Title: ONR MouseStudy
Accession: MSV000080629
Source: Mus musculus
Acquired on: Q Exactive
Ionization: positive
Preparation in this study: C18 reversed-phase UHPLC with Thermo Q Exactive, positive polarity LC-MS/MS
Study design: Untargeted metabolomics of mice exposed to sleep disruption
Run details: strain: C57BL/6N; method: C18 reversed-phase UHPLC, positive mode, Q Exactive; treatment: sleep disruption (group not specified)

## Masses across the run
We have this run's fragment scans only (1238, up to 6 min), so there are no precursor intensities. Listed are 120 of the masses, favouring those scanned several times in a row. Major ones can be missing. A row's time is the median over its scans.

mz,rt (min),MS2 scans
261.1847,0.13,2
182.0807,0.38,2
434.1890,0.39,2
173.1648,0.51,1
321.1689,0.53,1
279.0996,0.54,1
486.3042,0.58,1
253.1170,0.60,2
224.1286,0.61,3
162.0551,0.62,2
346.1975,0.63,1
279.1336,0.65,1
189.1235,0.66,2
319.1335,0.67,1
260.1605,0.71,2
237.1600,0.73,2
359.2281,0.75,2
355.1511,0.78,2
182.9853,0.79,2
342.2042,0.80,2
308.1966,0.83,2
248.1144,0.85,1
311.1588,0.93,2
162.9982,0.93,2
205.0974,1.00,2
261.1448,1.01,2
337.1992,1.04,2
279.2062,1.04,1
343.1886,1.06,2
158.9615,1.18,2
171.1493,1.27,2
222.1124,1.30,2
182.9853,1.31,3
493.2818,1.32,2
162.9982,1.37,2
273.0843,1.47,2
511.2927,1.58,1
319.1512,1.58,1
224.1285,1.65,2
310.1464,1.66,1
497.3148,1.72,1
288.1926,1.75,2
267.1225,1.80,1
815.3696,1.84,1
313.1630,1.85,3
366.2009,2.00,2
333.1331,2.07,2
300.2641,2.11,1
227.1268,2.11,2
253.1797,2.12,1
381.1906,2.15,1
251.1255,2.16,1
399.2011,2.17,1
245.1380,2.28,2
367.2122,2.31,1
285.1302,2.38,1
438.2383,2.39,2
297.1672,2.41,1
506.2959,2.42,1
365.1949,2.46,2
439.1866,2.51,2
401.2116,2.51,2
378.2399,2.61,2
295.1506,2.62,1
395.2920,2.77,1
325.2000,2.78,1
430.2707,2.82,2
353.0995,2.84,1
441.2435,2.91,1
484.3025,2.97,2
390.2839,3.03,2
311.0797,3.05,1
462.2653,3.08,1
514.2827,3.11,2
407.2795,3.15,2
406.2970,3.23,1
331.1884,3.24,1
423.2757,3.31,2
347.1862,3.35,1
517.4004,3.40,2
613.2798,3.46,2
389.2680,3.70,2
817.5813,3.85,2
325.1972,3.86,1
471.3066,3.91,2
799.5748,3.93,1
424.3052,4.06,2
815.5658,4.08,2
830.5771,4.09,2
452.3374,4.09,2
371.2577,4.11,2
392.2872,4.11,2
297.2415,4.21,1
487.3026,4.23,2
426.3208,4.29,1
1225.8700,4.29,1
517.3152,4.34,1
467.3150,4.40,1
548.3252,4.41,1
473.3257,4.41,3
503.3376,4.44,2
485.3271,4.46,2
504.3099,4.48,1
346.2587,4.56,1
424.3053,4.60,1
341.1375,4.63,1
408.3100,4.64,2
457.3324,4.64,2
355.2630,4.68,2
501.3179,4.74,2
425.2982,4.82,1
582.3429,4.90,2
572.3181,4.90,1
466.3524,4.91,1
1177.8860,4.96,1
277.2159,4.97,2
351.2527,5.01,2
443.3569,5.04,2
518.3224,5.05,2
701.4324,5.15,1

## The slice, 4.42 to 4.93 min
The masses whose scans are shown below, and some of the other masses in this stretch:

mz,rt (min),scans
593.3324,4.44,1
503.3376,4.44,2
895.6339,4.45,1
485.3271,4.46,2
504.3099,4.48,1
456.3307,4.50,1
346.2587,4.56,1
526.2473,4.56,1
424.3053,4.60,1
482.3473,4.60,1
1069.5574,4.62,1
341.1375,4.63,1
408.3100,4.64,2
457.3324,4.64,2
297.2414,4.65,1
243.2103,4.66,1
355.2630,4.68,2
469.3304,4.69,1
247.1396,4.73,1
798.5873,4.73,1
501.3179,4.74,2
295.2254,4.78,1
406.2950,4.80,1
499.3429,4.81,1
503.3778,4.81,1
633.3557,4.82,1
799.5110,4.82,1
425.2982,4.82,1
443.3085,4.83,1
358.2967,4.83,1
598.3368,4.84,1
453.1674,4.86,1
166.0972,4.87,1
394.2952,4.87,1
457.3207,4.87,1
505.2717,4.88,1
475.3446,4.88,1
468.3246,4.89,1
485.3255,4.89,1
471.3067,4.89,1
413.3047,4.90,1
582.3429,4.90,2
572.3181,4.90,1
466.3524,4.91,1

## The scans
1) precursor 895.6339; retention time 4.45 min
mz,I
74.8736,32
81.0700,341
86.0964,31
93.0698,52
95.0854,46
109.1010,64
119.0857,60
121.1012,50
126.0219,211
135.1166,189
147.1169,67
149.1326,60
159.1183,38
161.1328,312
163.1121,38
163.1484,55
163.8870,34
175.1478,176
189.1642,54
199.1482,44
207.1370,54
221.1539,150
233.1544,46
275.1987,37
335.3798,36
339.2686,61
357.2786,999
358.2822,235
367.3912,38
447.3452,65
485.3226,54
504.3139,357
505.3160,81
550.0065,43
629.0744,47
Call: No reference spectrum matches. No formula scored well. Low-mass fragments fit 163.1484 C12H19+, 161.1328 C12H17+, 149.1326 C11H17+, 147.1169 C11H15+, 135.1166 C10H15+, 119.0857 C9H11+, 109.1010 C8H13+, 93.0698 C7H9+, 81.0700 C6H9+.

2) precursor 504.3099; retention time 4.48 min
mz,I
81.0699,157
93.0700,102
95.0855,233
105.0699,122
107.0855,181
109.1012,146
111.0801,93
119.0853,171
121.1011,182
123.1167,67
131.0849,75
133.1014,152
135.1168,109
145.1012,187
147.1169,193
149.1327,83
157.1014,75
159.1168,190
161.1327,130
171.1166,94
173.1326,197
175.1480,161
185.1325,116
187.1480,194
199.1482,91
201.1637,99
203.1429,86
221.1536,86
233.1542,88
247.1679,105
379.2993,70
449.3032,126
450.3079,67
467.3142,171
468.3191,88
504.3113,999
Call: C27H47NNaO4S+; most likely C27H47NO4S as [M+Na]+. No structure assigned. Likely class: Steroids and steroid derivatives. Another ion of the same compound would help confirm this.
Peak assignments: 81.0699: C6H9+; 93.0700: C7H9+; 95.0855: C7H11+; 105.0699: C8H9+; 107.0855: C8H11+; 109.1012: C8H13+; 111.0801: C7H11O+; 119.0853: C9H11+; 123.1167: C9H15+; 131.0849: C10H11+; 133.1014: C10H13+; 135.1168: C10H15+; 145.1012: C11H13+; 147.1169: C11H15+; 149.1327: C11H17+; 157.1014: C12H13+; 159.1168: C12H15+; 161.1327: C12H17+; 171.1166: C13H15+; 173.1326: C13H17+; 175.1480: C13H19+; 185.1325: C14H17+; 187.1480: C14H19+; 199.1482: C15H19+; 201.1637: C15H21+; 203.1429: C14H19O+; 221.1536: C14H21O2+; 233.1542: C15H21O2+; 449.3032: C25H46NaO3S+ loss of C2HNO; 504.3113: C27H47NNaO4S+ precursor

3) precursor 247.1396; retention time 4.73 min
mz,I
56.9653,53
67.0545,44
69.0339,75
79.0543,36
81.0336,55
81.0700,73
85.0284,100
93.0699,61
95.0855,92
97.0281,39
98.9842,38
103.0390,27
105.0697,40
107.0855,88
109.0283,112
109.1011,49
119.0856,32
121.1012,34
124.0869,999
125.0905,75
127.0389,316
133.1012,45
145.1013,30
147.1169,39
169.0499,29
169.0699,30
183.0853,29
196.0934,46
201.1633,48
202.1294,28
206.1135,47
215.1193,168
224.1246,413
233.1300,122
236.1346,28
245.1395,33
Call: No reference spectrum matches. No formula scored well.

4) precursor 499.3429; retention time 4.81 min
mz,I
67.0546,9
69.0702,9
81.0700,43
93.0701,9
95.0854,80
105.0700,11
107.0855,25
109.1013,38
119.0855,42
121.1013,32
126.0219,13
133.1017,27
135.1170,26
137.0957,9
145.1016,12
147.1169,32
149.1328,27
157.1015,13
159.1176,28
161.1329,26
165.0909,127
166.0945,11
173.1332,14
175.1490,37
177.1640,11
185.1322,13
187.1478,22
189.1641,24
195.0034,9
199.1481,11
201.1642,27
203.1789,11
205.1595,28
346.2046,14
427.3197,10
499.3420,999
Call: Ion formula probably C31H47O5+. A better scan would help confirm this.
Peak assignments: 67.0546: C5H7+; 69.0702: C5H9+; 81.0700: C6H9+; 93.0701: C7H9+; 95.0854: C7H11+; 105.0700: C8H9+; 107.0855: C8H11+; 109.1013: C8H13+; 119.0855: C9H11+; 133.1017: C10H13+; 135.1170: C10H15+; 137.0957: C9H13O+; 145.1016: C11H13+; 147.1169: C11H15+; 149.1328: C11H17+; 157.1015: C12H13+; 159.1176: C12H15+; 161.1329: C12H17+; 165.0909: C10H13O2+; 173.1332: C13H17+; 175.1490: C13H19+; 177.1640: C13H21+; 185.1322: C14H17+; 187.1478: C14H19+; 189.1641: C14H21+; 199.1481: C15H19+; 201.1642: C15H21+; 203.1789: C15H23+; 205.1595: C14H21O+; 427.3197: C28H43O3+ loss of C3H4O2; 499.3420: C31H47O5+ precursor

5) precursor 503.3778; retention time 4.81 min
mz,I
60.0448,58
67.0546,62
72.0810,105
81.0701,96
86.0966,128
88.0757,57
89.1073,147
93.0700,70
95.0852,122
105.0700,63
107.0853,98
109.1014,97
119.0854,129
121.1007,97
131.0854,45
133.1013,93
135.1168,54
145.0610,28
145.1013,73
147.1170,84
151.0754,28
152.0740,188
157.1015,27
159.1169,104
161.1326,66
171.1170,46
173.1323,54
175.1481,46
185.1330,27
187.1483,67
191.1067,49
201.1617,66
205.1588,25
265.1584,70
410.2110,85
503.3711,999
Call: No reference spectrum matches. No formula scored well. Low-mass fragments fit 173.1323 C13H17+, 171.1170 C13H15+, 161.1326 C12H17+, 159.1169 C12H15+, 157.1015 C12H13+, 147.1170 C11H15+, 145.1013 C11H13+, 135.1168 C10H15+, 133.1013 C10H13+, 131.0854 C10H11+, 119.0854 C9H11+, 109.1014 C8H13+, 107.0853 C8H11+, 105.0700 C8H9+, 95.0852 C7H11+, 93.0700 C7H9+, 89.1073 C4H13N2+, 88.0757 C4H10NO+, 86.0966 C5H12N+, 81.0701 C6H9+, 72.0810 C4H10N+, 67.0546 C5H7+, 60.0448 C2H6NO+. Possible markers: 86.0966 (leucine or isoleucine immonium).

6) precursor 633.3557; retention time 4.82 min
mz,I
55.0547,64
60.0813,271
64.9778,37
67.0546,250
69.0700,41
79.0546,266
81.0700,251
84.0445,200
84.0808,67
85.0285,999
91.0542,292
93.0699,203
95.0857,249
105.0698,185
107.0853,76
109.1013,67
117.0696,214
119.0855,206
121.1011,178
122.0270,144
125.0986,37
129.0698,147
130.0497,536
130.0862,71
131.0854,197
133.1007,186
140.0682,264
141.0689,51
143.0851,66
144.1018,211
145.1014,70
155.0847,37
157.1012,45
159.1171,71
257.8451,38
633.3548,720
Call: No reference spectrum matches. No formula scored well. Low-mass fragments fit 159.1171 C12H15+, 145.1014 C11H13+, 143.0851 C11H11+, 133.1007 C10H13+, 131.0854 C10H11+, 130.0497 C5H8NO3+, 129.0698 C10H9+, 119.0855 C9H11+, 117.0696 C9H9+, 109.1013 C8H13+, 107.0853 C8H11+, 105.0698 C8H9+, 95.0857 C7H11+, 93.0699 C7H9+, 91.0542 C7H7+, 85.0285 C4H5O2+, 84.0808 C5H10N+, 84.0445 C4H6NO+, 81.0700 C6H9+, 79.0546 C6H7+, 67.0546 C5H7+, 60.0813 C3H10N+, 55.0547 C4H7+. Possible markers: 91.0542 (benzyl or tropylium), 85.0285 (the acylcarnitine marker), 84.0445 (glutamate or glutamine fragment).

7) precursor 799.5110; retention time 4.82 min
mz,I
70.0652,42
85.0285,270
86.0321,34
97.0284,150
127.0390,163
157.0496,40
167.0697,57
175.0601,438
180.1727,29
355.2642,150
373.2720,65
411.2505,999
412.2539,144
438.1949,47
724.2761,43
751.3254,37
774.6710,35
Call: Ion formula probably C48H72NaO8+.
Peak assignments: 85.0285: C4H5O2+; 97.0284: C5H5O2+; 127.0390: C6H7O3+; 157.0496: C7H9O4+; 167.0697: C9H11O3+; 175.0601: C7H11O5+; 355.2642: C24H35O2+

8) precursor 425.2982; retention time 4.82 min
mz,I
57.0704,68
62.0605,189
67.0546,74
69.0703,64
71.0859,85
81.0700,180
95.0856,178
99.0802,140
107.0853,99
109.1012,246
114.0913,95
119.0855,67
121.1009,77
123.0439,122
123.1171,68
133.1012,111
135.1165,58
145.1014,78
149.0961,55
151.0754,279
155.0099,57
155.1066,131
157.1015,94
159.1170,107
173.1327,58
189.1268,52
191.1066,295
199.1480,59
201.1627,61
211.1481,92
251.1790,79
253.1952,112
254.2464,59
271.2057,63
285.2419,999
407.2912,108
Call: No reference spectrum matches. Ranked ion formulas (unconfirmed): C23H41N2O5+ 0.50. Low-mass fragments fit 173.1327 C13H17+, 159.1170 C12H15+, 157.1015 C12H13+, 145.1014 C11H13+, 135.1165 C10H15+, 133.1012 C10H13+, 123.1171 C9H15+, 119.0855 C9H11+, 109.1012 C8H13+, 107.0853 C8H11+, 95.0856 C7H11+, 81.0700 C6H9+, 71.0859 C5H11+, 69.0703 C5H9+, 67.0546 C5H7+, 62.0605 C2H8NO+, 57.0704 C4H9+.

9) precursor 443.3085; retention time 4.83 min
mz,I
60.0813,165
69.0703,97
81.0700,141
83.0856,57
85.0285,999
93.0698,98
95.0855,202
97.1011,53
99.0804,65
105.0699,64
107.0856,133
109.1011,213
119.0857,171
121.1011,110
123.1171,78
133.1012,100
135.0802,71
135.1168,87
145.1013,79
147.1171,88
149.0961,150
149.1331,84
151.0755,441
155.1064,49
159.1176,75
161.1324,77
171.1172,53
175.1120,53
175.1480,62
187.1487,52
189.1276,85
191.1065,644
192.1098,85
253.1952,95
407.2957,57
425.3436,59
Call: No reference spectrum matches. No formula scored well. Low-mass fragments fit 171.1172 C13H15+, 161.1324 C12H17+, 159.1176 C12H15+, 149.1331 C11H17+, 147.1171 C11H15+, 145.1013 C11H13+, 135.1168 C10H15+, 133.1012 C10H13+, 123.1171 C9H15+, 119.0857 C9H11+, 109.1011 C8H13+, 107.0856 C8H11+, 105.0699 C8H9+, 97.1011 C7H13+, 95.0855 C7H11+, 93.0698 C7H9+, 85.0285 C4H5O2+, 83.0856 C6H11+, 81.0700 C6H9+, 69.0703 C5H9+, 60.0813 C3H10N+. Possible markers: 85.0285 (the acylcarnitine marker).

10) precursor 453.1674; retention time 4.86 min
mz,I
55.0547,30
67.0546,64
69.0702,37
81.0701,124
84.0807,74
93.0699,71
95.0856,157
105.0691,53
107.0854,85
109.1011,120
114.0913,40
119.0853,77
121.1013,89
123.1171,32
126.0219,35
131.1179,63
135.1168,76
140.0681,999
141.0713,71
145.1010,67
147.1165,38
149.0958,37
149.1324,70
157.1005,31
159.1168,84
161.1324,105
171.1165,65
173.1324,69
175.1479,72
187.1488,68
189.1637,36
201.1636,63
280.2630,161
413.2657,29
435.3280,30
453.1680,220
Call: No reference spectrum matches. No formula scored well. Low-mass fragments fit 173.1324 C13H17+, 171.1165 C13H15+, 161.1324 C12H17+, 159.1168 C12H15+, 149.1324 C11H17+, 145.1010 C11H13+, 135.1168 C10H15+, 119.0853 C9H11+, 109.1011 C8H13+, 107.0854 C8H11+, 105.0691 C8H9+, 95.0856 C7H11+, 93.0699 C7H9+, 84.0807 C5H10N+, 81.0701 C6H9+, 67.0546 C5H7+.

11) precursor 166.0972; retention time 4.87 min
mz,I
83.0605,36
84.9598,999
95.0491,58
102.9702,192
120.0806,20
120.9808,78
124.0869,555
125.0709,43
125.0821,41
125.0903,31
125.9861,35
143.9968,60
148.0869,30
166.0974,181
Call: C8H12N3O+; most likely C8H11N3O as [M+H]+. No structure assigned. Much of the strong signal is not assigned to this ion.

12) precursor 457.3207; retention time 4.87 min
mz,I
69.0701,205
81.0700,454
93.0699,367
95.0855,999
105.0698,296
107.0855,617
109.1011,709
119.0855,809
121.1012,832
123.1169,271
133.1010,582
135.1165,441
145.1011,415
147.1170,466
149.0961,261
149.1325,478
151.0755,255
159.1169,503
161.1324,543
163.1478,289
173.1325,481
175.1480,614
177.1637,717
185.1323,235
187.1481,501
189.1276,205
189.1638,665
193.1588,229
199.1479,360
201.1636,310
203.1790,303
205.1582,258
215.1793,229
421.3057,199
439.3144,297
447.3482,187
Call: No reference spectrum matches. Ranked ion formulas (unconfirmed): C31H41N2O+ 0.38. Low-mass fragments fit 173.1325 C13H17+, 163.1478 C12H19+, 161.1324 C12H17+, 159.1169 C12H15+, 149.1325 C11H17+, 147.1170 C11H15+, 145.1011 C11H13+, 135.1165 C10H15+, 133.1010 C10H13+, 123.1169 C9H15+, 119.0855 C9H11+, 109.1011 C8H13+, 107.0855 C8H11+, 105.0698 C8H9+, 95.0855 C7H11+, 93.0699 C7H9+, 81.0700 C6H9+, 69.0701 C5H9+.

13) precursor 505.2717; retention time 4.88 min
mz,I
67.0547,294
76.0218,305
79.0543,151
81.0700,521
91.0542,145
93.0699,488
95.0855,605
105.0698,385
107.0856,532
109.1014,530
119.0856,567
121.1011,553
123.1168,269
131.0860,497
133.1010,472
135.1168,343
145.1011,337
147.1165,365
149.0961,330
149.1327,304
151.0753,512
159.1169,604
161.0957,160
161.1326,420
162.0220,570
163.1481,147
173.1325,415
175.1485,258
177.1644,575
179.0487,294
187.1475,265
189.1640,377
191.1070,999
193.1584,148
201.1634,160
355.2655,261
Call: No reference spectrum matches. Ranked ion formulas (unconfirmed): C28H42O6P+ 0.15; C27H41N2O5S+ 0.15. Low-mass fragments fit 173.1325 C13H17+, 163.1481 C12H19+, 161.1326 C12H17+, 159.1169 C12H15+, 149.1327 C11H17+, 147.1165 C11H15+, 145.1011 C11H13+, 135.1168 C10H15+, 133.1010 C10H13+, 131.0860 C10H11+, 123.1168 C9H15+, 119.0856 C9H11+, 109.1014 C8H13+, 107.0856 C8H11+, 105.0698 C8H9+, 95.0855 C7H11+, 93.0699 C7H9+, 91.0542 C7H7+, 81.0700 C6H9+, 79.0543 C6H7+, 67.0547 C5H7+.

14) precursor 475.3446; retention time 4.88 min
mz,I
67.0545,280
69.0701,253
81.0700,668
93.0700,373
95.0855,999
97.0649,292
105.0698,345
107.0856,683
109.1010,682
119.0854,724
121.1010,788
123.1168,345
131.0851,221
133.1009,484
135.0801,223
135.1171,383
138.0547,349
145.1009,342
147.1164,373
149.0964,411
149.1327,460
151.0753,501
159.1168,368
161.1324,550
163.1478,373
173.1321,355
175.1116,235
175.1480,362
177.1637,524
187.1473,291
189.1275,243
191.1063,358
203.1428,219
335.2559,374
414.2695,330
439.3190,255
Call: C29H47O5+; most likely C29H46O5 as [M+H]+. No structure assigned.
Peak assignments: 67.0545: C5H7+; 69.0701: C5H9+; 81.0700: C6H9+; 93.0700: C7H9+; 95.0855: C7H11+; 97.0649: C6H9O+; 105.0698: C8H9+; 107.0856: C8H11+; 109.1010: C8H13+; 119.0854: C9H11+; 123.1168: C9H15+; 131.0851: C10H11+; 133.1009: C10H13+; 135.0801: C9H11O+; 135.1171: C10H15+; 145.1009: C11H13+; 147.1164: C11H15+; 149.0964: C10H13O+; 149.1327: C11H17+; 151.0753: C9H11O2+; 159.1168: C12H15+; 161.1324: C12H17+; 163.1478: C12H19+; 173.1321: C13H17+; 175.1116: C12H15O+; 175.1480: C13H19+; 177.1637: C13H21+; 187.1473: C14H19+; 189.1275: C13H17O+; 191.1063: C12H15O2+; 203.1428: C14H19O+; 335.2559: C21H35O3+; 439.3190: C29H43O3+ loss of 2 H2O
Candidates for C29H46O5 [M+H]+, with the chance of each: 16-Desacetylfusidic acid, CC(C)=CCCC(C(=O)O)=C1C(O)CC2(C)C1CC(O)C1C3(C)CCC(O)C(C)C3CCC12C, p=0.16; none of these, p=0.84

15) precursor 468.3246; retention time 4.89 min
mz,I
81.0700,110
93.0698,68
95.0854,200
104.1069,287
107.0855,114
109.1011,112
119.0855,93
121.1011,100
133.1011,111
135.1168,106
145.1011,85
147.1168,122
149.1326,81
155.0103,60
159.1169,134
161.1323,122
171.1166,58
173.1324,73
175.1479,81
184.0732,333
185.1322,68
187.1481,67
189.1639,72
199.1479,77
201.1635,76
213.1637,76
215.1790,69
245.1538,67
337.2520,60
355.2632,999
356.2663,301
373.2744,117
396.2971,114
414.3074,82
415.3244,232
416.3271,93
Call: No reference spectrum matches. No formula scored well. Low-mass fragments fit 173.1324 C13H17+, 171.1166 C13H15+, 161.1323 C12H17+, 159.1169 C12H15+, 149.1326 C11H17+, 147.1168 C11H15+, 145.1011 C11H13+, 135.1168 C10H15+, 133.1011 C10H13+, 119.0855 C9H11+, 109.1011 C8H13+, 107.0855 C8H11+, 104.1069 C5H14NO+, 95.0854 C7H11+, 93.0698 C7H9+, 81.0700 C6H9+. Possible markers: 104.1069 (choline).

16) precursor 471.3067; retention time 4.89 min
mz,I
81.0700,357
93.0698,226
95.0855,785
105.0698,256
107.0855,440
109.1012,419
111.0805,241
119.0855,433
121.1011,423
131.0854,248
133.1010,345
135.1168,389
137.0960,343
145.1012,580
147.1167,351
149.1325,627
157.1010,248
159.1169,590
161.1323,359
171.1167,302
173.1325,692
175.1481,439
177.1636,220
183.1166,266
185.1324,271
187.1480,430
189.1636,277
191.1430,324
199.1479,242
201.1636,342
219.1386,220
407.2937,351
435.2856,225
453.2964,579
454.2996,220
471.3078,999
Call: C27H44NaO5+; most likely C27H44O5 as [M+Na]+. No structure assigned. Likely class: Steroids and steroid derivatives. Another ion of the same compound would help confirm this.
Peak assignments: 81.0700: C6H9+; 93.0698: C7H9+; 95.0855: C7H11+; 105.0698: C8H9+; 107.0855: C8H11+; 109.1012: C8H13+; 111.0805: C7H11O+; 119.0855: C9H11+; 131.0854: C10H11+; 133.1010: C10H13+; 135.1168: C10H15+; 137.0960: C9H13O+; 145.1012: C11H13+; 147.1167: C11H15+; 149.1325: C11H17+; 157.1010: C12H13+; 159.1169: C12H15+; 161.1323: C12H17+; 171.1167: C13H15+; 173.1325: C13H17+; 175.1481: C13H19+; 177.1636: C13H21+; 183.1166: C14H15+; 185.1324: C14H17+; 187.1480: C14H19+; 189.1636: C14H21+; 191.1430: C13H19O+; 199.1479: C15H19+; 201.1636: C15H21+; 219.1386: C14H19O2+; 407.2937: C26H40NaO2+ loss of CH2O2 + H2O; 453.2964: C27H42NaO4+ loss of H2O; 471.3078: C27H44NaO5+ precursor

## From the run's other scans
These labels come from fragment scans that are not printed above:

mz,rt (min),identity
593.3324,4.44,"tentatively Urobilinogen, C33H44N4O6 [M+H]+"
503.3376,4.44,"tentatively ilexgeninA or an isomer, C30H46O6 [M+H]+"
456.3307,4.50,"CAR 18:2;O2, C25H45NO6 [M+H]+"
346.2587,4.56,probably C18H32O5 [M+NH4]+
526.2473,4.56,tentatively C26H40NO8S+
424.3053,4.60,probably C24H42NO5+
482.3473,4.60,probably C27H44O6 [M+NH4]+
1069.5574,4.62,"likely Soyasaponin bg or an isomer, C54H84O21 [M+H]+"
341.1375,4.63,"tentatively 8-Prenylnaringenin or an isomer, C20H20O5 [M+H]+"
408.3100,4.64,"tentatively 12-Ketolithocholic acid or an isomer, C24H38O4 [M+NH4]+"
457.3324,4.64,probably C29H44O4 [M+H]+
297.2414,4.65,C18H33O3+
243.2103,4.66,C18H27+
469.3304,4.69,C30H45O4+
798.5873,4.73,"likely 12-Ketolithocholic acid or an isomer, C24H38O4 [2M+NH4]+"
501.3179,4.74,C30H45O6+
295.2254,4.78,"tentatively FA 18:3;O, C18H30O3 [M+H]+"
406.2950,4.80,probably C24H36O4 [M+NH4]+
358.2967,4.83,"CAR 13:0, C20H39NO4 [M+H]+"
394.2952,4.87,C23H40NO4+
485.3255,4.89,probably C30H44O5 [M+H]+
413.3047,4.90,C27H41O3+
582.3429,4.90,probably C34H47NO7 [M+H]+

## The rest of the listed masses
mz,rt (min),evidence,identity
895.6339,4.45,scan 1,unassigned
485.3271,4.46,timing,probably [M+H-H2O]+ of the molecule that gives 503.3376 (tentatively ilexgeninA or an isomer)
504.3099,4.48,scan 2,probably C27H47NO4S [M+Na]+
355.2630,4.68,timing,probably [M+H-2H2O]+ of the molecule that gives 798.5873 (likely 12-Ketolithocholic acid or an isomer)
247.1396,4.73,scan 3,unassigned
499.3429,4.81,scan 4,tentatively C31H47O5+
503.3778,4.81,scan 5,unassigned
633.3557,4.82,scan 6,unassigned
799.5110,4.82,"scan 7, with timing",probably [2M+Na]+ of the molecule that gives 406.2950 (C24H36O4)
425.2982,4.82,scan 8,unassigned
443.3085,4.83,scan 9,unassigned
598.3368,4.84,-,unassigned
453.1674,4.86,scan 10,unassigned
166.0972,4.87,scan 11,probably C8H11N3O [M+H]+ (the spectrum may be mixed)
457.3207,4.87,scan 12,unassigned
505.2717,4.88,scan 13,unassigned
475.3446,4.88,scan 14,probably C29H46O5 [M+H]+
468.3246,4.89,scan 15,unassigned
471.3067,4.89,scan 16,probably C27H44O5 [M+Na]+
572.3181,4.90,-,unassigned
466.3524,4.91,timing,probably [M+NH4]+ of the molecule that gives 471.3067 (C27H44O5)

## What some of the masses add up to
- At 4.44 min, 2 masses probably come from one molecule, tentatively ilexgeninA or an isomer (C30H46O6): 503.3376 [M+H]+ and 485.3271 [M+H-H2O]+.
- At 4.73 min, 2 masses probably come from one molecule, likely 12-Ketolithocholic acid or an isomer (C24H38O4): 798.5873 [2M+NH4]+ and 355.2630 [M+H-2H2O]+.
- At 4.80 min, 2 masses probably come from one molecule, C24H36O4: 406.2950 [M+NH4]+ and 799.5110 [2M+Na]+.
- At 4.89 min, 2 masses probably come from one molecule, C27H44O5: 471.3067 [M+Na]+ and 466.3524 [M+NH4]+.